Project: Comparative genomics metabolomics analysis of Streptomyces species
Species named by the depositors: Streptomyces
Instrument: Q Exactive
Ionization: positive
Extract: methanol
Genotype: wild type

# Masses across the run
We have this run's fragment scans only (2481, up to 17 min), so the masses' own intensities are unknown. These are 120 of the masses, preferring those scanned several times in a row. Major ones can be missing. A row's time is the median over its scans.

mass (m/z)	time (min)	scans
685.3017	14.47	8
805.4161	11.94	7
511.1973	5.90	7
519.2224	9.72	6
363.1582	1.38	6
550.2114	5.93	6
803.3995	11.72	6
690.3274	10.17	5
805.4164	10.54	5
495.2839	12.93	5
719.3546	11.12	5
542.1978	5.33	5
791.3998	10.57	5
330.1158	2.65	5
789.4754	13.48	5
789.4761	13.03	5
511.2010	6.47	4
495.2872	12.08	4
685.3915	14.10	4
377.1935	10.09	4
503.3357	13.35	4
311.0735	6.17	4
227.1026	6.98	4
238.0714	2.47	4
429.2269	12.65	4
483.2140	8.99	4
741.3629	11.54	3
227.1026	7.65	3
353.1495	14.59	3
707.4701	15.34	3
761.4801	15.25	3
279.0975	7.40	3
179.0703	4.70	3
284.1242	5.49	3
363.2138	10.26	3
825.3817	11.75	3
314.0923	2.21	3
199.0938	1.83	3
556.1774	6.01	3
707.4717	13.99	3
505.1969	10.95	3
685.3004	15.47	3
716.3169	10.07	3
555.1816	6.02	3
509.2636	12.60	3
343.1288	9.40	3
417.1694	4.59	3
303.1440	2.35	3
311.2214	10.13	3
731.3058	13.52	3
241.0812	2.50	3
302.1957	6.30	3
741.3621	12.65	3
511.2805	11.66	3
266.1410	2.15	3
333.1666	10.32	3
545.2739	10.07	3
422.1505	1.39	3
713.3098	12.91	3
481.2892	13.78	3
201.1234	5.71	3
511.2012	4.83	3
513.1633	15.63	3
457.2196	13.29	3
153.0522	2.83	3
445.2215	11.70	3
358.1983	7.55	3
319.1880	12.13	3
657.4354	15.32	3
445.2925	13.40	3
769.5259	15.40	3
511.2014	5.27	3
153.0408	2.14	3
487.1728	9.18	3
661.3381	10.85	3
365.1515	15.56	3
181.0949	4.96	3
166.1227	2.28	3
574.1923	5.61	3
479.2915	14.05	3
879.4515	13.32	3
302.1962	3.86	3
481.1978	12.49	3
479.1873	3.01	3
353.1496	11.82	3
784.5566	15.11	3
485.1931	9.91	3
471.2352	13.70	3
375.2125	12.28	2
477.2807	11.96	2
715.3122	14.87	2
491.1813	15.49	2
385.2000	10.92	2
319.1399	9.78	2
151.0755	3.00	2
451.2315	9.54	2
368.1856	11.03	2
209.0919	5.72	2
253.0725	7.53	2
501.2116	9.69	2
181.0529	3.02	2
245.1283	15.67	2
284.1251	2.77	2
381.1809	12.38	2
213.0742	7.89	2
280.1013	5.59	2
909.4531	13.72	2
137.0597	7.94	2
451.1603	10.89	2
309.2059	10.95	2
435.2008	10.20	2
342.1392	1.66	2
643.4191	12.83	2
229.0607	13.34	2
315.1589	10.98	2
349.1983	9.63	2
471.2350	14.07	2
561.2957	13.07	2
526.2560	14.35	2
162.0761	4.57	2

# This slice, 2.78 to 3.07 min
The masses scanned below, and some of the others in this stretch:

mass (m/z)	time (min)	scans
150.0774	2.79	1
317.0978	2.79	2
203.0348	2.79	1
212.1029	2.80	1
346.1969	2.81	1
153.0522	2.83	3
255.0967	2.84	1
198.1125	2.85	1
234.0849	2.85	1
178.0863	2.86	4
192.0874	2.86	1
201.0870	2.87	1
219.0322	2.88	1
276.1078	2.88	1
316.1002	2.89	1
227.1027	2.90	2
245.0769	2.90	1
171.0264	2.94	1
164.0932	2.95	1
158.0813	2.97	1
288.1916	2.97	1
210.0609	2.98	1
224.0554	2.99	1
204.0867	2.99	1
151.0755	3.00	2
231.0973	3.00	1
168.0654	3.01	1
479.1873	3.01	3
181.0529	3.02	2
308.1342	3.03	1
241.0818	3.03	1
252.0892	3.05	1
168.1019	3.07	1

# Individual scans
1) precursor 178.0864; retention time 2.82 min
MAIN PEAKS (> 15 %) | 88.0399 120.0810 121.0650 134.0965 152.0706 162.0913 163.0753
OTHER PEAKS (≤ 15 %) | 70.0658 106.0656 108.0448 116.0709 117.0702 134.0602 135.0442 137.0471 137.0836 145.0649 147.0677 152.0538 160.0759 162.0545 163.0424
The ion is C10H12NO2+. Possibly formed in the source. Estimated probability 0.99.
Assigned peaks: 70.0658 C4H8N+ | 88.0399 C3H6NO2+ loss of C7H6 | 106.0656 C7H8N+ loss of C3H4O2 | 108.0448 C6H6NO+ loss of C4H6O | 117.0702 C9H9+ loss of CH3NO2 | 120.0810 C8H10N+ loss of C2H2O2 | 121.0650 C8H9O+ loss of C2H3NO | 134.0602 C8H8NO+ loss of C2H4O | 134.0965 C9H12N+ loss of CO2 | 135.0442 C8H7O2+ loss of C2H5N | 152.0706 C8H10NO2+ loss of C2H2 | 160.0759 C10H10NO+ loss of H2O | 162.0545 C9H8NO2+ loss of CH4

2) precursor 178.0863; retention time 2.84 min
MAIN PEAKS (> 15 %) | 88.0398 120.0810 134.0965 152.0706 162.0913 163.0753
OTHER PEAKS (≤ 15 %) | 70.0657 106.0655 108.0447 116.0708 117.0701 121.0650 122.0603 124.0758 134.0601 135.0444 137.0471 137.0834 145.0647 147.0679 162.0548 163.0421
The ion is C10H12NO2+. Estimated probability 0.99.
Assigned peaks: 70.0657 C4H8N+ | 88.0398 C3H6NO2+ loss of C7H6 | 106.0655 C7H8N+ loss of C3H4O2 | 108.0447 C6H6NO+ loss of C4H6O | 117.0701 C9H9+ loss of CH3NO2 | 120.0810 C8H10N+ loss of C2H2O2 | 121.0650 C8H9O+ loss of C2H3NO | 122.0603 C7H8NO+ loss of C3H4O | 124.0758 C7H10NO+ loss of C3H2O | 134.0601 C8H8NO+ loss of C2H4O | 134.0965 C9H12N+ loss of CO2 | 135.0444 C8H7O2+ loss of C2H5N | 152.0706 C8H10NO2+ loss of C2H2 | 162.0548 C9H8NO2+ loss of CH4

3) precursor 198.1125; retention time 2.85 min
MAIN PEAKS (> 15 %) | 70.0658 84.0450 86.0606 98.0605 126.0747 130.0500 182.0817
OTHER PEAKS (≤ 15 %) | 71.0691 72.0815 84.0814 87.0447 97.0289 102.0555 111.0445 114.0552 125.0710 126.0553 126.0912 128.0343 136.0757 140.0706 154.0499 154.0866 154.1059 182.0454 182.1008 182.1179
The ion is C10H16NO3+. Estimated probability 0.95.
Assigned peaks: 70.0658 C4H8N+ | 72.0815 C4H10N+ | 84.0450 C4H6NO+ | 84.0814 C5H10N+ | 86.0606 C4H8NO+ | 87.0447 C4H7O2+ | 97.0289 C5H5O2+ | 98.0605 C5H8NO+ | 102.0555 C4H8NO2+ loss of C6H8O | 111.0445 C6H7O2+ loss of C4H9NO | 114.0552 C5H8NO2+ loss of C5H8O | 126.0553 C6H8NO2+ loss of C4H8O | 126.0912 C7H12NO+ loss of C3H4O2 | 128.0343 C5H6NO3+ loss of C5H10 | 130.0500 C5H8NO3+ loss of C5H8 | 136.0757 C8H10NO+ loss of C2H6O2 | 140.0706 C7H10NO2+ loss of C3H6O | 154.0499 C7H8NO3+ loss of C3H8 | 154.0866 C8H12NO2+ loss of C2H4O | 182.0817 C9H12NO3+ loss of CH4

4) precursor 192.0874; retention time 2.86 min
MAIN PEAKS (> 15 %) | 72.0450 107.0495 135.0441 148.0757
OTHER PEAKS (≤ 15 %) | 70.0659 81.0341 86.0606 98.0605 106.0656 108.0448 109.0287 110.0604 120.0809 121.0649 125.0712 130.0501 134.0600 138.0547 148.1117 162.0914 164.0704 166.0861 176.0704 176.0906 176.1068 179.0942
Fragments with one fitting formula: 148.0757 C9H10NO+, 138.0547 C7H8NO2+, 125.0712 C6H9N2O+, 98.0605 C5H8NO+, 86.0606 C4H8NO+.

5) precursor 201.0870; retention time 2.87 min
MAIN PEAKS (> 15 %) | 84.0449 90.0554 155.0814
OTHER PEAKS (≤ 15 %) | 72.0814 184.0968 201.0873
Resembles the [M+H]+ spectrum of Pyroglutamylvaline (CC(C)C(NC(=O)C1CCC(=O)N1)C(=O)O, m/z 229.1183); the precursor differs by -C2H4. (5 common, 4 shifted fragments) So [M+H]+ of C8H12N2O4. Treat the relationship as a lead only.
Assigned peaks: 72.0814 C4H10N+ | 84.0449 C4H6NO+ | 90.0554 C3H8NO2+ | 155.0814 C7H11N2O2+ loss of CH2O2 | 201.0873 precursor

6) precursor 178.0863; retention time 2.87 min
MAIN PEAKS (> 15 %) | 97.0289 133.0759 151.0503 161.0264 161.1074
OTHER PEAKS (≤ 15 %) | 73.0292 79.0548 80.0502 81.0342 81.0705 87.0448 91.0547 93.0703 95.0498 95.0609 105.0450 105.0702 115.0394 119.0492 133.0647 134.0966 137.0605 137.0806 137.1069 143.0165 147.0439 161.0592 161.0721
Ion formula probably C10H12NO2+. Much of the strong signal is not assigned to this ion.

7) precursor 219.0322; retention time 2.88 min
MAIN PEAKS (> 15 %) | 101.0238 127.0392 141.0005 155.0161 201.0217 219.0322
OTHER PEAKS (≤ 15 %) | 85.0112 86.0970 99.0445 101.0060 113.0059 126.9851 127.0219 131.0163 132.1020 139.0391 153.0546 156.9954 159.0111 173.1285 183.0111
Formula C8H10O5S ([M+H]+), rings plus double bonds: 4. No structure assigned.
Assigned peaks: 85.0112 C4H5S+ | 99.0445 C5H7O2+ | 101.0060 C4H5OS+ | 101.0238 C4H5O3+ | 113.0059 C5H5OS+ | 126.9851 C5H3O2S+ loss of C3H8O3 | 127.0219 C6H7OS+ loss of C2H4O4 | 127.0392 C6H7O3+ loss of C2H4O2S | 131.0163 C5H7O2S+ loss of C3H4O3 | 139.0391 C7H7O3+ loss of CH4O2S | 141.0005 C6H5O2S+ loss of C2H6O3 | 153.0546 C8H9O3+ loss of H2O2S | 155.0161 C7H7O2S+ loss of CH2O2 + H2O | 156.9954 C6H5O3S+ loss of C2H6O2 | 159.0111 C6H7O3S+ loss of C2H4O2 | 183.0111 C8H7O3S+ loss of 2 H2O | 201.0217 C8H9O4S+ loss of H2O | 219.0322 precursor

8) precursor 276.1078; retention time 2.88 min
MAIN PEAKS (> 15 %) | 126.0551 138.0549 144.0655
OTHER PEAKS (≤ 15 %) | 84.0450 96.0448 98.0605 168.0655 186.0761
The ion is C11H18NO7+. Estimated probability 1.00. Likely class: Organooxygen compounds.
Assigned peaks: 84.0450 C4H6NO+ | 96.0448 C5H6NO+ | 98.0605 C5H8NO+ | 126.0551 C6H8NO2+ | 138.0549 C7H8NO2+ | 144.0655 C6H10NO3+ | 168.0655 C8H10NO3+ | 186.0761 C8H12NO4+ loss of C3H6O3

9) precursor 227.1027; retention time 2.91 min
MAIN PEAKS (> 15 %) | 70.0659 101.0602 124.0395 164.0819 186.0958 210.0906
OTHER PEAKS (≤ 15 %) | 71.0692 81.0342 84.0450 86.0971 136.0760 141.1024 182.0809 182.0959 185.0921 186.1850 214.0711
Ion C10H15N2O4+, likely [M+H]+ of C10H14N2O4; structure open. Estimated probability 0.82.
Assigned peaks: 70.0659 C4H8N+ | 81.0342 C5H5O+ | 84.0450 C4H6NO+ | 86.0971 C5H12N+ | 101.0602 C5H9O2+ | 124.0395 C6H6NO2+ | 136.0760 C8H10NO+ loss of C2H5NO3 | 141.1024 C7H13N2O+ loss of C3H2O3 | 182.0809 C9H12NO3+ loss of CH3NO | 185.0921 C8H13N2O3+ loss of C2H2O

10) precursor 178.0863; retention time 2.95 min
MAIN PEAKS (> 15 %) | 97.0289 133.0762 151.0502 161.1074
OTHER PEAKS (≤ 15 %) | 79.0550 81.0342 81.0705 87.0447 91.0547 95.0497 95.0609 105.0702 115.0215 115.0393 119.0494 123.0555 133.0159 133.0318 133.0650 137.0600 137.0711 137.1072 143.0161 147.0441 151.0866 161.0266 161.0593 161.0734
Ion formula probably C10H12NO2+. Much of the strong signal is not assigned to this ion.

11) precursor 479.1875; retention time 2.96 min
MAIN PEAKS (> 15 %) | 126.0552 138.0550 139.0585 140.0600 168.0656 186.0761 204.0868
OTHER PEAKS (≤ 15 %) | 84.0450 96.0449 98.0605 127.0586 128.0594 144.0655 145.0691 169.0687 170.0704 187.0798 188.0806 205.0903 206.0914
Likely (NAG)(NAM)-None, CC(=O)NC1C(OC2C(CO)OC(O)C(NC(C)=O)C2OC(C)C(=O)O)OC(CO)C(O)C1O or a close isomer (C19H32N2O13, [M+H-H2O]+). Estimated probability 0.78. Likely class: Organooxygen compounds.
Candidates, with the chance of each: (NAG)(NAM)-None, CC(=O)NC1C(OC2C(CO)OC(O)C(NC(C)=O)C2OC(C)C(=O)O)OC(CO)C(O)C1O as [M+H-H2O]+ 0.12 | (NAG)(anNAM)-None, CC(=O)NC1C(OC2C3COC(O3)C(NC(C)=O)C2OC(C)C(=O)O)OC(CO)C(O)C1O as [M+H]+ 0.04 | other 0.84
Assigned peaks: 84.0450 C4H6NO+ | 96.0449 C5H6NO+ | 98.0605 C5H8NO+ | 126.0552 C6H8NO2+ | 138.0550 C7H8NO2+ | 144.0655 C6H10NO3+ | 168.0656 C8H10NO3+ | 186.0761 C8H12NO4+ | 204.0868 C8H14NO5+

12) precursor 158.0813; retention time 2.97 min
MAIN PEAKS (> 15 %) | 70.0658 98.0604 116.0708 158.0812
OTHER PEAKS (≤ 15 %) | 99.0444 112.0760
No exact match. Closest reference: N-acetyl-dl-glutamic acid, CC(=O)NC(CCC(=O)O)C(=O)O ([M+H]+ 190.0710), shifted by -31.9898 (-O2). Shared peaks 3, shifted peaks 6. Formula C7H11NO3, [M+H]+. Likely change: two oxygens fewer. The formula is firmer than the structure.
Assigned peaks: 70.0658 C4H8N+ loss of C3H4O3 | 98.0604 C5H8NO+ loss of C2H4O2 | 112.0760 C6H10NO+ loss of CH2O2 | 116.0708 C5H10NO2+ loss of C2H2O | 158.0812 precursor

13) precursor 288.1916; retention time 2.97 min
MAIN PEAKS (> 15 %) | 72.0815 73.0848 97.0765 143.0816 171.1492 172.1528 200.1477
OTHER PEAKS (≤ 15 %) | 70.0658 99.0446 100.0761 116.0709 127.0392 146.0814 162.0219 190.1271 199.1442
Ion C13H26N3O4+, likely [M+H]+ of C13H25N3O4; structure open. This scan alone may not settle the call. Estimated probability 0.92.
Candidates for C13H25N3O4 [M+H]+, with the chance of each: Val-Val-Ala, CC(NC(=O)C(NC(=O)C(N)C(C)C)C(C)C)C(=O)O 0.24 | Val-Ala-Val, CC(NC(=O)C(N)C(C)C)C(=O)NC(C(=O)O)C(C)C 0.06 | other 0.70
Assigned peaks: 70.0658 C4H8N+ | 72.0815 C4H10N+ | 97.0765 C5H9N2+ | 99.0446 C5H7O2+ | 100.0761 C5H10NO+ | 116.0709 C5H10NO2+ | 127.0392 C6H7O3+ | 143.0816 C6H11N2O2+ | 146.0814 C6H12NO3+ | 171.1492 C9H19N2O+ | 199.1442 C10H19N2O2+ loss of C3H7NO2

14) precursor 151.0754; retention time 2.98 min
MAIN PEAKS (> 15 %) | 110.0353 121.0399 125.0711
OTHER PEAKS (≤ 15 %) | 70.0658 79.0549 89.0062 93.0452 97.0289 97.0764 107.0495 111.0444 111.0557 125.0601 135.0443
Fragments with one fitting formula: 111.0557 C5H7N2O+, 111.0444 C6H7O2+, 110.0353 C4H4N3O+, 107.0495 C7H7O+, 93.0452 C5H5N2+.

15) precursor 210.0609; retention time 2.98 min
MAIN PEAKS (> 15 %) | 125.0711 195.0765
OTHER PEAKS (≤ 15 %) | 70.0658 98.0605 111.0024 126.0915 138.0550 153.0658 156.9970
Not annotated.

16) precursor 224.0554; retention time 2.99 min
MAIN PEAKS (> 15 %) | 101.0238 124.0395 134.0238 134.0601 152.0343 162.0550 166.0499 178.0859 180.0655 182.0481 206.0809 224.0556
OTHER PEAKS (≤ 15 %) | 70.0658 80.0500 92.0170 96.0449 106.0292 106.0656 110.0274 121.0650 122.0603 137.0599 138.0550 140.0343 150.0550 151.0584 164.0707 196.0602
Ion C10H10NO5+, likely [M+H]+ of C10H9NO5; structure open. Estimated probability 0.72.
Assigned peaks: 80.0500 C5H6N+ | 96.0449 C5H6NO+ | 101.0238 C4H5O3+ | 106.0292 C6H4NO+ | 106.0656 C7H8N+ | 121.0650 C8H9O+ | 122.0603 C7H8NO+ | 124.0395 C6H6NO2+ | 134.0238 C7H4NO2+ loss of C3H6O3 | 134.0601 C8H8NO+ loss of C2H2O4 | 137.0599 C8H9O2+ loss of C2HNO3 | 138.0550 C7H8NO2+ loss of C3H2O3 | 140.0343 C6H6NO3+ loss of C4H4O2 | 150.0550 C8H8NO2+ loss of C2H2O3 | 152.0343 C7H6NO3+ loss of C3H4O2 | 162.0550 C9H8NO2+ loss of CH2O3 | 166.0499 C8H8NO3+ loss of C2H2O2 | 180.0655 C9H10NO3+ loss of CO2 | 196.0602 C9H10NO4+ loss of CO | 224.0556 precursor

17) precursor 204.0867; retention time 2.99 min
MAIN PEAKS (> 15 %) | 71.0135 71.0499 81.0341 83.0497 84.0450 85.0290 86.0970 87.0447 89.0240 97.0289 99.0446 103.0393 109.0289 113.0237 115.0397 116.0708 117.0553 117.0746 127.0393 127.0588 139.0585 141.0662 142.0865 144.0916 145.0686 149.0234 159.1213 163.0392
The ion is C8H14NO5+. Possibly formed in the source. Estimated probability 0.98.
Assigned peaks: 71.0135 C3H3O2+ | 71.0499 C4H7O+ | 81.0341 C5H5O+ | 83.0497 C5H7O+ | 84.0450 C4H6NO+ | 85.0290 C4H5O2+ | 86.0970 C5H12N+ | 87.0447 C4H7O2+ | 89.0240 C3H5O3+ | 97.0289 C5H5O2+ | 99.0446 C5H7O2+ | 103.0393 C4H7O3+ | 109.0289 C6H5O2+ | 113.0237 C5H5O3+ loss of C3H9NO2 | 115.0397 C5H7O3+ loss of C3H7NO2 | 116.0708 C5H10NO2+ loss of C3H4O3 | 117.0553 C5H9O3+ loss of C3H5NO2 | 127.0393 C6H7O3+ loss of C2H7NO2 | 142.0865 C7H12NO2+ loss of CH2O3

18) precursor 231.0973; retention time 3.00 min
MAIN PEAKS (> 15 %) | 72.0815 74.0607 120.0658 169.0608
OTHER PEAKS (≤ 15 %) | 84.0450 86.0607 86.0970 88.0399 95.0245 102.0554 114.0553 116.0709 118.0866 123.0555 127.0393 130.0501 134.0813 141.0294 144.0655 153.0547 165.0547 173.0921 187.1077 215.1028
Ion C9H15N2O5+, likely [M+H]+ of C9H14N2O5; structure open. Estimated probability 0.91.
Candidates, with the chance of each: gamma-glutamylthreonine, CC(O)C(NC(=O)CCC(N)C(=O)O)C(=O)O as [M+H-H2O]+ 0.08 | CC(O)C(NC(=O)C1CCC(=O)N1)C(=O)O as [M+H]+ 0.05 | Glu-Thr, CC(O)C(NC(=O)C(N)CCC(=O)O)C(=O)O as [M+H-H2O]+ 0.04 | CC(O)C1NC(=O)C2(O)C(O)CCN2C1=O as [M+H]+ (in silico) 0.03 | other 0.80
Assigned peaks: 72.0815 C4H10N+ | 74.0607 C3H8NO+ | 84.0450 C4H6NO+ | 86.0607 C4H8NO+ | 86.0970 C5H12N+ | 88.0399 C3H6NO2+ | 95.0245 C4H3N2O+ | 102.0554 C4H8NO2+ | 114.0553 C5H8NO2+ | 116.0709 C5H10NO2+ | 118.0866 C5H12NO2+ | 120.0658 C4H10NO3+ | 123.0555 C6H7N2O+ | 127.0393 C6H7O3+ | 130.0501 C5H8NO3+ | 134.0813 C5H12NO3+ loss of C4H3NO2 | 141.0294 C5H5N2O3+ loss of C4H10O2 | 144.0655 C6H10NO3+ loss of C3H5NO2 | 153.0547 C8H9O3+ loss of CH6N2O2 | 169.0608 C7H9N2O3+ loss of C2H6O2 | 173.0921 C7H13N2O3+ loss of C2H2O2 | 187.1077 C8H15N2O3+ loss of CO2

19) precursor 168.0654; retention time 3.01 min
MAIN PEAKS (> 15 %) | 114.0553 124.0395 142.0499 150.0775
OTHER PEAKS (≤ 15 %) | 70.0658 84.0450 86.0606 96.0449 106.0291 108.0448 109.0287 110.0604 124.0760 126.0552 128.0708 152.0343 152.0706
The ion is C8H10NO3+. Estimated probability 0.99.
Assigned peaks: 70.0658 C4H8N+ loss of C4H2O3 | 84.0450 C4H6NO+ loss of C4H4O2 | 86.0606 C4H8NO+ loss of C4H2O2 | 96.0449 C5H6NO+ loss of C3H4O2 | 106.0291 C6H4NO+ loss of C2H6O2 | 108.0448 C6H6NO+ loss of C2H4O2 | 109.0287 C6H5O2+ loss of C2H5NO | 110.0604 C6H8NO+ loss of C2H2O2 | 114.0553 C5H8NO2+ loss of C3H2O | 124.0395 C6H6NO2+ loss of C2H4O | 124.0760 C7H10NO+ loss of CO2 | 126.0552 C6H8NO2+ loss of C2H2O | 142.0499 C6H8NO3+ loss of C2H2 | 152.0343 C7H6NO3+ loss of CH4

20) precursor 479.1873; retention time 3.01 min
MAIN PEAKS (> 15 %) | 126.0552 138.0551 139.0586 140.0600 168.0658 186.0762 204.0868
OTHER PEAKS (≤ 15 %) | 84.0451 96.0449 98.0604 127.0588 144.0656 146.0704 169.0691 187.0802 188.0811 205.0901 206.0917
Likely (NAG)(NAM)-None, CC(=O)NC1C(OC2C(CO)OC(O)C(NC(C)=O)C2OC(C)C(=O)O)OC(CO)C(O)C1O or a close isomer (C19H32N2O13, [M+H-H2O]+). Estimated probability 0.78. Likely class: Organooxygen compounds.
Candidates, with the chance of each: (NAG)(NAM)-None, CC(=O)NC1C(OC2C(CO)OC(O)C(NC(C)=O)C2OC(C)C(=O)O)OC(CO)C(O)C1O as [M+H-H2O]+ 0.12 | (NAG)(anNAM)-None, CC(=O)NC1C(OC2C3COC(O3)C(NC(C)=O)C2OC(C)C(=O)O)OC(CO)C(O)C1O as [M+H]+ 0.04 | other 0.84
Assigned peaks: 84.0451 C4H6NO+ | 96.0449 C5H6NO+ | 98.0604 C5H8NO+ | 126.0552 C6H8NO2+ | 138.0551 C7H8NO2+ | 144.0656 C6H10NO3+ | 168.0658 C8H10NO3+ | 186.0762 C8H12NO4+ | 204.0868 C8H14NO5+

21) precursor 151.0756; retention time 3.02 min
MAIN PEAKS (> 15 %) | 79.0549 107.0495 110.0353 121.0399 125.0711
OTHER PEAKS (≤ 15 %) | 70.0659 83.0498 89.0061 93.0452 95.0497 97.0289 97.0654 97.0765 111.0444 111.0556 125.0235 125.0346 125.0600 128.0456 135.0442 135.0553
Fragments with one fitting formula: 125.0600 C7H9O2+, 111.0556 C5H7N2O+, 111.0444 C6H7O2+, 110.0353 C4H4N3O+, 107.0495 C7H7O+, 97.0765 C5H9N2+, 97.0654 C6H9O+, 97.0289 C5H5O2+, 95.0497 C6H7O+, 93.0452 C5H5N2+, 83.0498 C5H7O+.

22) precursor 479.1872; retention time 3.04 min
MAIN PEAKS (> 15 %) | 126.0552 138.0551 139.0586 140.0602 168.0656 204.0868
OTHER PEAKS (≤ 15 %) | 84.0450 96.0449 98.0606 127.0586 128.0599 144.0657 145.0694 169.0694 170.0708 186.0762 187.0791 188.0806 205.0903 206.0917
Likely (NAG)(NAM)-None, CC(=O)NC1C(OC2C(CO)OC(O)C(NC(C)=O)C2OC(C)C(=O)O)OC(CO)C(O)C1O or a close isomer (C19H32N2O13, [M+H-H2O]+). Estimated probability 0.78. Likely class: Organooxygen compounds.
Candidates, with the chance of each: (NAG)(NAM)-None, CC(=O)NC1C(OC2C(CO)OC(O)C(NC(C)=O)C2OC(C)C(=O)O)OC(CO)C(O)C1O as [M+H-H2O]+ 0.12 | (NAG)(anNAM)-None, CC(=O)NC1C(OC2C3COC(O3)C(NC(C)=O)C2OC(C)C(=O)O)OC(CO)C(O)C1O as [M+H]+ 0.04 | other 0.84
Assigned peaks: 84.0450 C4H6NO+ | 96.0449 C5H6NO+ | 98.0606 C5H8NO+ | 126.0552 C6H8NO2+ | 138.0551 C7H8NO2+ | 144.0657 C6H10NO3+ | 168.0656 C8H10NO3+ | 186.0762 C8H12NO4+ | 204.0868 C8H14NO5+

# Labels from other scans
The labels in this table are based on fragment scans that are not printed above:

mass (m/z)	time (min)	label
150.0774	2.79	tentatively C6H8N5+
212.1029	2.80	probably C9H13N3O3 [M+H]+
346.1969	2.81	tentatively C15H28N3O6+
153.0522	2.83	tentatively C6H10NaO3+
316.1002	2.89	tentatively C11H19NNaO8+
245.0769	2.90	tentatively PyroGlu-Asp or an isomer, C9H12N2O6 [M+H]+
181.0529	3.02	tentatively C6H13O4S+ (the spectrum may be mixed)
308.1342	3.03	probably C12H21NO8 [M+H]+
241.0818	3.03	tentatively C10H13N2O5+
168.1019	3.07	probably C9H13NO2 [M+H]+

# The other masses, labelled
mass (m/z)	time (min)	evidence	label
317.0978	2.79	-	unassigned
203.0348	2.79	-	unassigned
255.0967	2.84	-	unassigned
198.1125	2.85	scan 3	C10H16NO3+
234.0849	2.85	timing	probably [M+Na]+ of the molecule that gives 212.1029 (C9H13N3O3)
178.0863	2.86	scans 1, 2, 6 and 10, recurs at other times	C10H12NO2+ (perhaps background, or a peak's tail)
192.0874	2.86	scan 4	unassigned
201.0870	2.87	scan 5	probably C8H12N2O4 [M+H]+
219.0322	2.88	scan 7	probably C8H10O5S [M+H]+
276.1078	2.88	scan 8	C11H18NO7+
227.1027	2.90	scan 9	probably C10H14N2O4 [M+H]+
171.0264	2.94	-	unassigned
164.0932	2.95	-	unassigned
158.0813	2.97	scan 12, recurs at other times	probably C7H11NO3 [M+H]+ (perhaps background, or a peak's tail)
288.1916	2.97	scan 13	probably C13H25N3O4 [M+H]+
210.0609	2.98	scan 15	unassigned
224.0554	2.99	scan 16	probably C10H9NO5 [M+H]+
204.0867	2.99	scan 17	C8H14NO5+
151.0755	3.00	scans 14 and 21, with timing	probably [M+H-NH3]+ of the molecule that gives 168.1019 (C9H13NO2)
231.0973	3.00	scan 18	probably C9H14N2O5 [M+H]+
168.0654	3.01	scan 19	C8H10NO3+
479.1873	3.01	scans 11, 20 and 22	likely (NAG)(NAM)-None or an isomer, C19H32N2O13 [M+H-H2O]+
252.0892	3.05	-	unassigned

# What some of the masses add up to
- At 2.80 min, 2 masses probably come from one molecule, C9H13N3O3: 212.1029 [M+H]+ and 234.0849 [M+Na]+.
- At 3.07 min, 2 masses probably come from one molecule, C9H13NO2: 168.1019 [M+H]+ and 151.0755 [M+H-NH3]+.